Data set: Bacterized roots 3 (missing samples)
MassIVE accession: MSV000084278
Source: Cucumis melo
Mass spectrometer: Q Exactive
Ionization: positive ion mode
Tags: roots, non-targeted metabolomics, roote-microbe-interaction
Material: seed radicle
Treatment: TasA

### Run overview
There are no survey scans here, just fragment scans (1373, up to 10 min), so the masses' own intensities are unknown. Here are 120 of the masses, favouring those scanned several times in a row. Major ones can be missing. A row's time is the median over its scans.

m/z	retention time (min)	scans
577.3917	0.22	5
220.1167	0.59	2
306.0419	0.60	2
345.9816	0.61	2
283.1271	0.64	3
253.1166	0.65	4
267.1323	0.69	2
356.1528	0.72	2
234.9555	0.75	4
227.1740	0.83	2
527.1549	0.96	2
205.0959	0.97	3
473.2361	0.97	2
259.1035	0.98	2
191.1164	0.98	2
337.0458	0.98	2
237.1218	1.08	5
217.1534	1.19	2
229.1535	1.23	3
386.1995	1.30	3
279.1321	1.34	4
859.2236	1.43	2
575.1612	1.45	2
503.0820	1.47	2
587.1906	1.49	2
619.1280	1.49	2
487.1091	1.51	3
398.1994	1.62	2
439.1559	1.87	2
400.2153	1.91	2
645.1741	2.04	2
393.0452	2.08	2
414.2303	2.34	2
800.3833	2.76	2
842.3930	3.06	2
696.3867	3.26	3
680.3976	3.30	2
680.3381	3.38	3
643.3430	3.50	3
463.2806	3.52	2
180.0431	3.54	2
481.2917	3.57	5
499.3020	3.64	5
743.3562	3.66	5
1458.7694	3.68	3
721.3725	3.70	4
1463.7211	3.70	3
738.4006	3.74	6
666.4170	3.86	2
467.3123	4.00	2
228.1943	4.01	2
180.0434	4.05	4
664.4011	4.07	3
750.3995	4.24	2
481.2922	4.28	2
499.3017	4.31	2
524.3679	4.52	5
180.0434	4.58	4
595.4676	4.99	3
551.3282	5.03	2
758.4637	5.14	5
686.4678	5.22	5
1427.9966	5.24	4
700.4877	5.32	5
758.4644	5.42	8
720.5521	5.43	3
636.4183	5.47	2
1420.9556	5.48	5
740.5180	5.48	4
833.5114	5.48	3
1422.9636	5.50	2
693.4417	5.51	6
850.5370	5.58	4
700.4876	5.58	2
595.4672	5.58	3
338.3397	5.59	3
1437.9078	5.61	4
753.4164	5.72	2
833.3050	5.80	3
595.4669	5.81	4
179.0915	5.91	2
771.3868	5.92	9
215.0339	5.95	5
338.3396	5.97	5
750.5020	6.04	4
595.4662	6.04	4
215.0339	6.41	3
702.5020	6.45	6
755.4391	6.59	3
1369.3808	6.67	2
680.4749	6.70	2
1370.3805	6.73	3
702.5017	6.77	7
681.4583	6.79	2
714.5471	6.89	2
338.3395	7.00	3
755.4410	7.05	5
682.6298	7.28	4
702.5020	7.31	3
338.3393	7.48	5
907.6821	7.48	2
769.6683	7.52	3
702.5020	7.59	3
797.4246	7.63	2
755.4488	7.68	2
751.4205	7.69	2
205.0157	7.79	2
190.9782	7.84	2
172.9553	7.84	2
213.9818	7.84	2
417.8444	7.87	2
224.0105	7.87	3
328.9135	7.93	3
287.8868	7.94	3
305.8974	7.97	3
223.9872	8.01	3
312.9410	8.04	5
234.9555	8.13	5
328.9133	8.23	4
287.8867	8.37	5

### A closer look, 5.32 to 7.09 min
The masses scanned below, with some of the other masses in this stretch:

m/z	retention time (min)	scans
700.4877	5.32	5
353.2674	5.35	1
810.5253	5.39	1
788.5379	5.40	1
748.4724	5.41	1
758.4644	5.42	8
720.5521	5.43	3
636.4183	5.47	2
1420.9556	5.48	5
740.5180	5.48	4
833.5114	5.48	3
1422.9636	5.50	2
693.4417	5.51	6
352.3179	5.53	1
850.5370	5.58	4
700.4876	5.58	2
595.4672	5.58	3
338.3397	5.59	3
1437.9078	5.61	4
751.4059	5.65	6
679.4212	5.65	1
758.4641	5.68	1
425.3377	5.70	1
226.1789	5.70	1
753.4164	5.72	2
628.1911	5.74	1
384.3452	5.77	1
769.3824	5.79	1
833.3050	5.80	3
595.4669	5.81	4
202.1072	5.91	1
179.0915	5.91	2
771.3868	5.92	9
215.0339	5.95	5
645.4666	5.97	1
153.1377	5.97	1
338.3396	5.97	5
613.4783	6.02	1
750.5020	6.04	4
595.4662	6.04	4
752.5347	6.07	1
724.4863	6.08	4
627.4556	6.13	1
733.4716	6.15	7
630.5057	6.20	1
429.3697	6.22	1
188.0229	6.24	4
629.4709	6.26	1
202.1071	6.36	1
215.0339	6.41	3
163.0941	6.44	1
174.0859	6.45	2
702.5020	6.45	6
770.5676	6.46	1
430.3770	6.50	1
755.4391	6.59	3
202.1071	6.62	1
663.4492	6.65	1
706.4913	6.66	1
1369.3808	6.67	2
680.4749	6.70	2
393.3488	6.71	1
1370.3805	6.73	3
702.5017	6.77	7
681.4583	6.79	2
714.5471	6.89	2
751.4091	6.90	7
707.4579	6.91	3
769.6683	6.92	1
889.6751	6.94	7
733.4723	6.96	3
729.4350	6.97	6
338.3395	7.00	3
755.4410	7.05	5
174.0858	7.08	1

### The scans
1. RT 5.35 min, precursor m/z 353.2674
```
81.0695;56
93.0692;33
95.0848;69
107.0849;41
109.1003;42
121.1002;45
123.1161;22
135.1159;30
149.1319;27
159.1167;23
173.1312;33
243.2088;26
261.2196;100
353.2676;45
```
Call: Tentatively the lipid MG 18:3 (C21H36O4, [M+H]+).
Peak assignments:
- 81.0695 C6H9+
- 93.0692 C7H9+
- 95.0848 C7H11+
- 107.0849 C8H11+
- 109.1003 C8H13+
- 121.1002 C9H13+
- 123.1161 C9H15+
- 135.1159 C10H15+
- 149.1319 C11H17+
- 159.1167 C12H15+
- 173.1312 C13H17+
- 243.2088 C18H27+
- 261.2196 C18H29O+ loss of C3H8O3
- 353.2676 C21H37O4+ precursor

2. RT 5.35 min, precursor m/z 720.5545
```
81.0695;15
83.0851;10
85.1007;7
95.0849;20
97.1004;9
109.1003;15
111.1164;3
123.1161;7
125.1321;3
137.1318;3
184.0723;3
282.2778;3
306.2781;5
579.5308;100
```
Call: Candidate ion formulas, none certain: C39H78NO10+ 0.22. Low-mass fragments fit 123.1161 C9H15+, 109.1003 C8H13+, 97.1004 C7H13+, 95.0849 C7H11+, 85.1007 C6H13+, 83.0851 C6H11+, 81.0695 C6H9+.

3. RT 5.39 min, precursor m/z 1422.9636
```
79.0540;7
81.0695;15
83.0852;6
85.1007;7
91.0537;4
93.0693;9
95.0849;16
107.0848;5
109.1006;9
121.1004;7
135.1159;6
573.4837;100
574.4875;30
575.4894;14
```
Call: Low-mass fragments fit 135.1159 C10H15+, 121.1004 C9H13+, 109.1006 C8H13+, 107.0848 C8H11+, 95.0849 C7H11+, 93.0693 C7H9+, 85.1007 C6H13+, 83.0852 C6H11+, 81.0695 C6H9+, 79.0540 C6H7+.

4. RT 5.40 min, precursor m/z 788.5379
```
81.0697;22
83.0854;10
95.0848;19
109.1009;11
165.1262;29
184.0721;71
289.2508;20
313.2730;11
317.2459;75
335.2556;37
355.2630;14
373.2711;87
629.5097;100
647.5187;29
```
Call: Best ion formula, uncertain: C42H79NO10P+. Class: Glycerophospholipids.
Peak assignments:
- 81.0697 C6H9+
- 83.0854 C6H11+
- 95.0848 C7H11+
- 109.1009 C8H13+
- 165.1262 C11H17O+
- 184.0721 C5H15NO4P+
- 289.2508 C20H33O+
- 313.2730 C22H35N+•
- 317.2459 C21H33O2+
- 335.2556 C21H35O3+
- 373.2711 C24H37O3+
- 629.5097 C40H69O5+
- 647.5187 C40H71O6+ loss of C2H8NO4P

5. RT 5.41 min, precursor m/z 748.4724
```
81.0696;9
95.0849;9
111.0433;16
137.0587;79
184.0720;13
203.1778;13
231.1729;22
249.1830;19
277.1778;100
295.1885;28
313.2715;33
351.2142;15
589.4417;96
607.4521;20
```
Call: Best ion formula, uncertain: C38H71NO11P+.
Peak assignments:
- 81.0696 C6H9+
- 95.0849 C7H11+
- 111.0433 C6H7O2+
- 137.0587 C8H9O2+
- 184.0720 C5H15NO4P+
- 203.1778 C15H23+
- 231.1729 C16H23O+
- 249.1830 C16H25O2+
- 277.1778 C17H25O3+
- 295.1885 C17H27O4+
- 313.2715 C19H37O3+
- 351.2142 C20H31O5+
- 589.4417 C36H61O6+
- 607.4521 C36H63O7+ loss of C2H8NO4P

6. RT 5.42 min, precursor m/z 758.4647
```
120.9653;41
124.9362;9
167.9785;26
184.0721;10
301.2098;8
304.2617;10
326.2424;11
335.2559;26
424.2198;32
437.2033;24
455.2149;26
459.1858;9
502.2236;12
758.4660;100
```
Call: Best ion formula, uncertain: C41H70NNaO8P+. Class: Glycerophospholipids. Another ion of the same compound would help confirm this.
Peak assignments:
- 304.2617 C20H34NO+
- 335.2559 C21H35O3+
- 424.2198 C20H36NNaO5P+
- 437.2033 C21H35NaO6P+
- 459.1858 C23H33NaO6P+
- 758.4660 C41H70NNaO8P+ precursor

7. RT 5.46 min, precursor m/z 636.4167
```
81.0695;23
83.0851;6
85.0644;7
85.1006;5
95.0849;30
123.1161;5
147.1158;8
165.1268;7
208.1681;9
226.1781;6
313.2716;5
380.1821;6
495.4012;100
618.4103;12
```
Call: Tentatively the lipid PE 27:1;O (C32H62NO9P, [M+H]+).
Peak assignments:
- 81.0695 C6H9+
- 83.0851 C6H11+
- 85.0644 C5H9O+
- 85.1006 C6H13+
- 95.0849 C7H11+
- 123.1161 C9H15+
- 147.1158 C11H15+
- 165.1268 C11H17O+
- 208.1681 C13H22NO+
- 226.1781 C13H24NO2+
- 313.2716 C19H37O3+
- 380.1821 C16H31NO7P+
- 495.4012 C30H55O5+ loss of C2H8NO4P
- 618.4103 C32H61NO8P+ loss of H2O

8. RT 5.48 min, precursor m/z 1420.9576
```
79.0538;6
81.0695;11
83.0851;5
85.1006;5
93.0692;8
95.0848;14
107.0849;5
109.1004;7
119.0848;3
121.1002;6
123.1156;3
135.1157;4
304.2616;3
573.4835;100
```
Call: Low-mass fragments fit 121.1002 C9H13+, 109.1004 C8H13+, 95.0848 C7H11+, 93.0692 C7H9+, 85.1006 C6H13+, 83.0851 C6H11+, 81.0695 C6H9+, 79.0538 C6H7+.

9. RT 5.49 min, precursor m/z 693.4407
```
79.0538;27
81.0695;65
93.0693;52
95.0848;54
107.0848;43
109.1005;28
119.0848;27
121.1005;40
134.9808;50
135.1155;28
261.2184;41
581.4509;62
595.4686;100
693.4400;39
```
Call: Likely the lipid PA 36:6 (C39H65O8P, [M+H]+).
Peak assignments:
- 79.0538 C6H7+
- 81.0695 C6H9+
- 93.0693 C7H9+
- 95.0848 C7H11+
- 107.0848 C8H11+
- 109.1005 C8H13+
- 119.0848 C9H11+
- 121.1005 C9H13+
- 135.1155 C10H15+
- 581.4509 C38H61O4+ loss of CH5O4P
- 595.4686 C39H63O4+ loss of H3PO4
- 693.4400 C39H66O8P+ precursor

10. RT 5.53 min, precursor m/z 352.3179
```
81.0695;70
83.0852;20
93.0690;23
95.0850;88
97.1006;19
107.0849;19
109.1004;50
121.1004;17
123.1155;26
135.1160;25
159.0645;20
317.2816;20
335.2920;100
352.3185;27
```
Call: Tentatively the lipid FA 22:3 (C22H38O2, [M+NH4]+).
Peak assignments:
- 81.0695 C6H9+
- 83.0852 C6H11+
- 93.0690 C7H9+
- 95.0850 C7H11+
- 97.1006 C7H13+
- 107.0849 C8H11+
- 109.1004 C8H13+
- 121.1004 C9H13+
- 123.1155 C9H15+
- 135.1160 C10H15+
- 317.2816 C22H37O+ loss of H2O + NH3
- 335.2920 C22H39O2+ loss of NH3
- 352.3185 C22H42NO2+ precursor

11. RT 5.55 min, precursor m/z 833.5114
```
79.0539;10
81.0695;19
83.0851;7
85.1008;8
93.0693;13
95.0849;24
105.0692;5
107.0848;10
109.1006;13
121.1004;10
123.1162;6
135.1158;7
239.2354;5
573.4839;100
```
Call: Tentatively the lipid PI 34:3 (C43H77O13P, [M+H]+).
Peak assignments:
- 79.0539 C6H7+
- 81.0695 C6H9+
- 83.0851 C6H11+
- 85.1008 C6H13+
- 93.0693 C7H9+
- 95.0849 C7H11+
- 105.0692 C8H9+
- 107.0848 C8H11+
- 109.1006 C8H13+
- 121.1004 C9H13+
- 123.1162 C9H15+
- 135.1158 C10H15+
- 239.2354 C16H31O+
- 573.4839 C37H65O4+

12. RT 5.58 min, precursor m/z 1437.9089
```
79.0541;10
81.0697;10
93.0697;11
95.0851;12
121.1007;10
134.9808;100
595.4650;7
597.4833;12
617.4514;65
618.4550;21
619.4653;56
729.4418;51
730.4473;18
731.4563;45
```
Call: Low-mass fragments fit 121.1007 C9H13+, 95.0851 C7H11+, 93.0697 C7H9+, 81.0697 C6H9+, 79.0541 C6H7+.

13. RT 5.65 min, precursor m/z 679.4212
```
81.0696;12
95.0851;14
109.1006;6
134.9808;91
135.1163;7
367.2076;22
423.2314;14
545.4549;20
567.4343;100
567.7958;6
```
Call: Low-mass fragments fit 135.1163 C10H15+, 109.1006 C8H13+, 95.0851 C7H11+, 81.0696 C6H9+.

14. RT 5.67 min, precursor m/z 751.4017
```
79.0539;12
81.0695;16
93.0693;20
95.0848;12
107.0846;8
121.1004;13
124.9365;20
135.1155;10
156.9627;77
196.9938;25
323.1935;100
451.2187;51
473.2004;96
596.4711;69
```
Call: Low-mass fragments fit 135.1155 C10H15+, 121.1004 C9H13+, 107.0846 C8H11+, 95.0848 C7H11+, 93.0693 C7H9+, 81.0695 C6H9+, 79.0539 C6H7+.

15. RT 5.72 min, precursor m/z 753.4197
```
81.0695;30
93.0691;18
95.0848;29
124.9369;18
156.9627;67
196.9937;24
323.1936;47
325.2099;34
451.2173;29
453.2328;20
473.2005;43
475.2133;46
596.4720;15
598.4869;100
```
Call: Low-mass fragments fit 95.0848 C7H11+, 93.0691 C7H9+, 81.0695 C6H9+.

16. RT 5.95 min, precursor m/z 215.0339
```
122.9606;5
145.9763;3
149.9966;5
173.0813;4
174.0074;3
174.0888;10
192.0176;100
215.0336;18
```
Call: Reads as iron adduct ion (FeC6H13N3O2+).

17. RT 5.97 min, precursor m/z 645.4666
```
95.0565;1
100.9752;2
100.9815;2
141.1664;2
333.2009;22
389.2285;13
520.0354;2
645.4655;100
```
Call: Best ion formula, uncertain: C37H66NaO7+.
Peak assignments:
- 333.2009 C18H30NaO4+
- 389.2285 C21H34NaO5+
- 645.4655 C37H66NaO7+ precursor

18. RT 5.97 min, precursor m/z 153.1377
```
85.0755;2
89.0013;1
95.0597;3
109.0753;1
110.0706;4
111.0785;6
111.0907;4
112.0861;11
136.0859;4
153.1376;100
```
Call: Best ion formula, uncertain: C9H17N2+. The call may need more than this one scan.

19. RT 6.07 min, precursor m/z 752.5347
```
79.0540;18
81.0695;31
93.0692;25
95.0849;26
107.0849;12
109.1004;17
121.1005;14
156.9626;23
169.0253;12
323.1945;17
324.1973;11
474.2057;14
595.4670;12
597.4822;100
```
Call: Low-mass fragments fit 121.1005 C9H13+, 109.1004 C8H13+, 107.0849 C8H11+, 95.0849 C7H11+, 93.0692 C7H9+, 81.0695 C6H9+, 79.0540 C6H7+.

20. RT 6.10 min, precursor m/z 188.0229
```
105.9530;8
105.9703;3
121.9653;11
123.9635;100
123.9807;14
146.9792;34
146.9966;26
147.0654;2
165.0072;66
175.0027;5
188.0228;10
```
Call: Reads as iron adduct ion (FeC5H12N2O2+).

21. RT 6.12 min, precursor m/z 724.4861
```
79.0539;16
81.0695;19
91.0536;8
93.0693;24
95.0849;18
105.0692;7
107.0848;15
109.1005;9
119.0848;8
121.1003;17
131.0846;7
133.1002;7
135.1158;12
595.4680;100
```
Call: Best ion formula, uncertain: C40H71NO8P+.
Peak assignments:
- 79.0539 C6H7+
- 81.0695 C6H9+
- 91.0536 C7H7+
- 93.0693 C7H9+
- 95.0849 C7H11+
- 105.0692 C8H9+
- 107.0848 C8H11+
- 109.1005 C8H13+
- 119.0848 C9H11+
- 121.1003 C9H13+
- 131.0846 C10H11+
- 133.1002 C10H13+
- 135.1158 C10H15+

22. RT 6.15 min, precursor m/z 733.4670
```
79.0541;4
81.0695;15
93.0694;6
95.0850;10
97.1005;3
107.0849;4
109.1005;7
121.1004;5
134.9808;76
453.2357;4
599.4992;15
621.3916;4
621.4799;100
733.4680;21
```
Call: Low-mass fragments fit 109.1005 C8H13+, 95.0850 C7H11+, 93.0694 C7H9+, 81.0695 C6H9+.

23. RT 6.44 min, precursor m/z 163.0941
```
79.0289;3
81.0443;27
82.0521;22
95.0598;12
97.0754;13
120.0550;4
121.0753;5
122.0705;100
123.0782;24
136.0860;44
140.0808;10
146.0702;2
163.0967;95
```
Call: Low-mass fragments fit 97.0754 C5H9N2+, 95.0598 C5H7N2+, 81.0443 C4H5N2+.

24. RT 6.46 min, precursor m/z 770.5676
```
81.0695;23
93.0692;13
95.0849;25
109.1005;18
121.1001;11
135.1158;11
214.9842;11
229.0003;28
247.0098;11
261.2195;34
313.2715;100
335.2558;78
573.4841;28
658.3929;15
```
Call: Low-mass fragments fit 135.1158 C10H15+, 121.1001 C9H13+, 109.1005 C8H13+, 95.0849 C7H11+, 93.0692 C7H9+, 81.0695 C6H9+.

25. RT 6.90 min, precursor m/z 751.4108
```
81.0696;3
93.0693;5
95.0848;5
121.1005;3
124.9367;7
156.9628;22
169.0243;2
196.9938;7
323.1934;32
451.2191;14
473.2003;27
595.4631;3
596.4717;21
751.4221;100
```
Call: Low-mass fragments fit 121.1005 C9H13+, 95.0848 C7H11+, 93.0693 C7H9+, 81.0696 C6H9+.

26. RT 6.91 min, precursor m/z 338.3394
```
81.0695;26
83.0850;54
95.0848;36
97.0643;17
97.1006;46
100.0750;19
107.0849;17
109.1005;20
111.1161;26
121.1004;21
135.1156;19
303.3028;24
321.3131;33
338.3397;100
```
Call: C22H44NO+; most likely C22H43NO as [M+H]+. No structure assigned. Class: Fatty Acyls.
Peak assignments:
- 81.0695 C6H9+
- 83.0850 C6H11+
- 95.0848 C7H11+
- 97.0643 C6H9O+
- 97.1006 C7H13+
- 100.0750 C5H10NO+
- 107.0849 C8H11+
- 109.1005 C8H13+
- 111.1161 C8H15+
- 121.1004 C9H13+
- 135.1156 C10H15+
- 303.3028 C22H39+ loss of H2O + NH3
- 321.3131 C22H41O+ loss of NH3
- 338.3397 C22H44NO+ precursor

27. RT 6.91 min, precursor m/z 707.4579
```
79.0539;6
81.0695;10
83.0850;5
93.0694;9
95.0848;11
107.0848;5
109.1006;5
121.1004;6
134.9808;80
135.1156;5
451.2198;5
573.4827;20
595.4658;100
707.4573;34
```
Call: C38H69NaO8P+; most likely C38H69O8P as [M+Na]+. No structure assigned. Class: Glycerophospholipids.
Peak assignments:
- 79.0539 C6H7+
- 81.0695 C6H9+
- 83.0850 C6H11+
- 93.0694 C7H9+
- 95.0848 C7H11+
- 107.0848 C8H11+
- 109.1006 C8H13+
- 121.1004 C9H13+
- 134.9808 CH5NaO4P+
- 135.1156 C10H15+
- 451.2198 C22H37NaO6P+
- 707.4573 C38H69NaO8P+ precursor

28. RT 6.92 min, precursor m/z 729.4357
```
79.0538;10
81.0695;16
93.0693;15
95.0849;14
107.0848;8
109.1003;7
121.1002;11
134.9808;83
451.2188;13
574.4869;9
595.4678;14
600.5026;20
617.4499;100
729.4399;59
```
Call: Low-mass fragments fit 121.1002 C9H13+, 109.1003 C8H13+, 107.0848 C8H11+, 95.0849 C7H11+, 93.0693 C7H9+, 81.0695 C6H9+, 79.0538 C6H7+.

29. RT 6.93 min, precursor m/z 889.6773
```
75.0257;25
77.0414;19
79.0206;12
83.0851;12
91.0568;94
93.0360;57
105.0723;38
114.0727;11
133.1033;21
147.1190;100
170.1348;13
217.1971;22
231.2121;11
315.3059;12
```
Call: Low-mass fragments fit 83.0851 C6H11+.

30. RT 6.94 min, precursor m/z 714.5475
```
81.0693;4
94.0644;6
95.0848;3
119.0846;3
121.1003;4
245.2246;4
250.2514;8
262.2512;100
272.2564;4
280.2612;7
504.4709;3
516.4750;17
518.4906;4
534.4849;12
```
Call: Tentatively the lipid HexCer 34:2;O3 (C40H75NO9, [M+H]+).
Peak assignments:
- 81.0693 C6H9+
- 94.0644 C6H8N+
- 250.2514 C17H32N+
- 262.2512 C18H32N+
- 272.2564 C16H34NO2+
- 280.2612 C18H34NO+
- 516.4750 C34H62NO2+ loss of C6H14O7
- 534.4849 C34H64NO3+ loss of C6H12O6

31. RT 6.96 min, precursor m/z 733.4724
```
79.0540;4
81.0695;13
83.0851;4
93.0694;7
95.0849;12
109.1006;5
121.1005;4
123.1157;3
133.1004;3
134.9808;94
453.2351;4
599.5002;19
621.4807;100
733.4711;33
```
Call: [M+Na]+ of C40H71O8P; a weak lead is CCCCCC=CCC=CCCCCCCCC(=O)OCC(COP(=O)(O)OC)OC(=O)CCCCCCCC=CCC=CCCCCC or something close to it. Class: Glycerophospholipids.
Peak assignments:
- 81.0695 C6H9+
- 93.0694 C7H9+
- 95.0849 C7H11+
- 109.1006 C8H13+
- 134.9808 CH5NaO4P+
- 599.5002 C39H67O4+ loss of CH4NaO4P
- 733.4711 C40H71NaO8P+ precursor

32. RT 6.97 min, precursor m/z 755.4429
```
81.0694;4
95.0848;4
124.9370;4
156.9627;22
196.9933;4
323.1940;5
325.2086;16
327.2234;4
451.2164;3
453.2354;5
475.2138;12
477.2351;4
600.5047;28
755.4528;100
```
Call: Low-mass fragments fit 95.0848 C7H11+, 81.0694 C6H9+.

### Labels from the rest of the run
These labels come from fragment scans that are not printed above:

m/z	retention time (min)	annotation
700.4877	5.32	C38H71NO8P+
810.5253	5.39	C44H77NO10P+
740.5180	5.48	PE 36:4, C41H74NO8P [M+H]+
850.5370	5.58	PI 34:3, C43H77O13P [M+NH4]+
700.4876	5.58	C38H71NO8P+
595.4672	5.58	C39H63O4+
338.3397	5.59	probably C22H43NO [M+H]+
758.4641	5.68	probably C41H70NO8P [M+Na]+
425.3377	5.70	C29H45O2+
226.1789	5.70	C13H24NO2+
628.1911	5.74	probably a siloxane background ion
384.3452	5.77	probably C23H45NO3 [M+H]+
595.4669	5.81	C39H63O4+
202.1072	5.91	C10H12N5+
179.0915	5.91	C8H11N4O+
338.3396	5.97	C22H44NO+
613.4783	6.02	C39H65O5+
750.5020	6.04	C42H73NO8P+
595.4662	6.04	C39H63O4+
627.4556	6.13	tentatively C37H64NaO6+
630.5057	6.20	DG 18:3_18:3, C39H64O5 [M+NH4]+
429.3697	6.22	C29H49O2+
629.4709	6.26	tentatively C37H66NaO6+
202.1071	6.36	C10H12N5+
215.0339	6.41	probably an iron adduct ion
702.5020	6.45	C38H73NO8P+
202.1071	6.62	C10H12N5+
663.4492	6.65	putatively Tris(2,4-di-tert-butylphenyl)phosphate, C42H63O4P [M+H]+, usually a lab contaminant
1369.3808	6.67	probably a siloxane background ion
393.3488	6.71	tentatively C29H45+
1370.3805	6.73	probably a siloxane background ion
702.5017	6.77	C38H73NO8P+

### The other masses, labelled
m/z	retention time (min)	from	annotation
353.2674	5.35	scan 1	tentatively MG 18:3, C21H36O4 [M+H]+
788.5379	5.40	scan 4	tentatively C42H79NO10P+
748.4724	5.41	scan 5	tentatively C38H71NO11P+
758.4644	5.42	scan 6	tentatively C41H70NNaO8P+
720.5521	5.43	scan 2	unlabelled
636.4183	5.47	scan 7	tentatively PE 27:1;O, C32H62NO9P [M+H]+
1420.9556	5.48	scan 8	unlabelled
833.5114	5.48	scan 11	tentatively PI 34:3, C43H77O13P [M+H]+
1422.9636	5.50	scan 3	unlabelled
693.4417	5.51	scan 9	likely PA 36:6, C39H65O8P [M+H]+
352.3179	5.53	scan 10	tentatively FA 22:3, C22H38O2 [M+NH4]+
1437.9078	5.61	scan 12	unlabelled
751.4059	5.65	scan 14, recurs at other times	unlabelled (perhaps background, or a peak's tail)
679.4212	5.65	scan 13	unlabelled
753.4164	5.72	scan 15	unlabelled
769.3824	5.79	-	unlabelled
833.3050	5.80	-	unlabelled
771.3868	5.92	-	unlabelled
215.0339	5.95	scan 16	probably an iron adduct ion
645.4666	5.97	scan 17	tentatively C37H66NaO7+
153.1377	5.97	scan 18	tentatively C9H17N2+
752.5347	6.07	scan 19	unlabelled
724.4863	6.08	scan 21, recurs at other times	tentatively C40H71NO8P+ (perhaps background, or a peak's tail)
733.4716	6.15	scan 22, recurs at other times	unlabelled (perhaps background, or a peak's tail)
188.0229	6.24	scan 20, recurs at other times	probably an iron adduct ion (perhaps background, or a peak's tail)
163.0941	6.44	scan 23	unlabelled
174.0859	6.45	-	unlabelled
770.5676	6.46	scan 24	unlabelled
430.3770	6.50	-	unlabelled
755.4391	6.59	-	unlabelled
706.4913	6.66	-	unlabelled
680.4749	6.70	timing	probably [M+NH4]+ of the molecule that gives 663.4492 (putatively Tris(2,4-di-tert-butylphenyl)phosphate), usually a lab contaminant
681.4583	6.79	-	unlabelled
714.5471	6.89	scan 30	tentatively HexCer 34:2;O3, C40H75NO9 [M+H]+
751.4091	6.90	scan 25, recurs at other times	unlabelled (perhaps background, or a peak's tail)
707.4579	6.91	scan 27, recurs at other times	probably C38H69O8P [M+Na]+ (perhaps background, or a peak's tail)
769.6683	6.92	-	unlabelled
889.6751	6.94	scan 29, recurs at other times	unlabelled (perhaps background, or a peak's tail)
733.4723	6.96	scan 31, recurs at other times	tentatively CCCCCC=CCC=CCCCCCCCC(=O)OCC(COP(=O)(O)OC)OC(=O)CCCCCCCC=CCC=CCCCCC or an isomer, C40H71O8P [M+Na]+ (perhaps background, or a peak's tail)
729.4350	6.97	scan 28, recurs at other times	unlabelled (perhaps background, or a peak's tail)
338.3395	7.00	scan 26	probably C22H43NO [M+H]+
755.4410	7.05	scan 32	unlabelled
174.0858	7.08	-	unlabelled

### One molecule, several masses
- At 6.65 min, 2 masses probably come from one molecule, putatively Tris(2,4-di-tert-butylphenyl)phosphate (C42H63O4P), usually a lab contaminant: 663.4492 [M+H]+ and 680.4749 [M+NH4]+.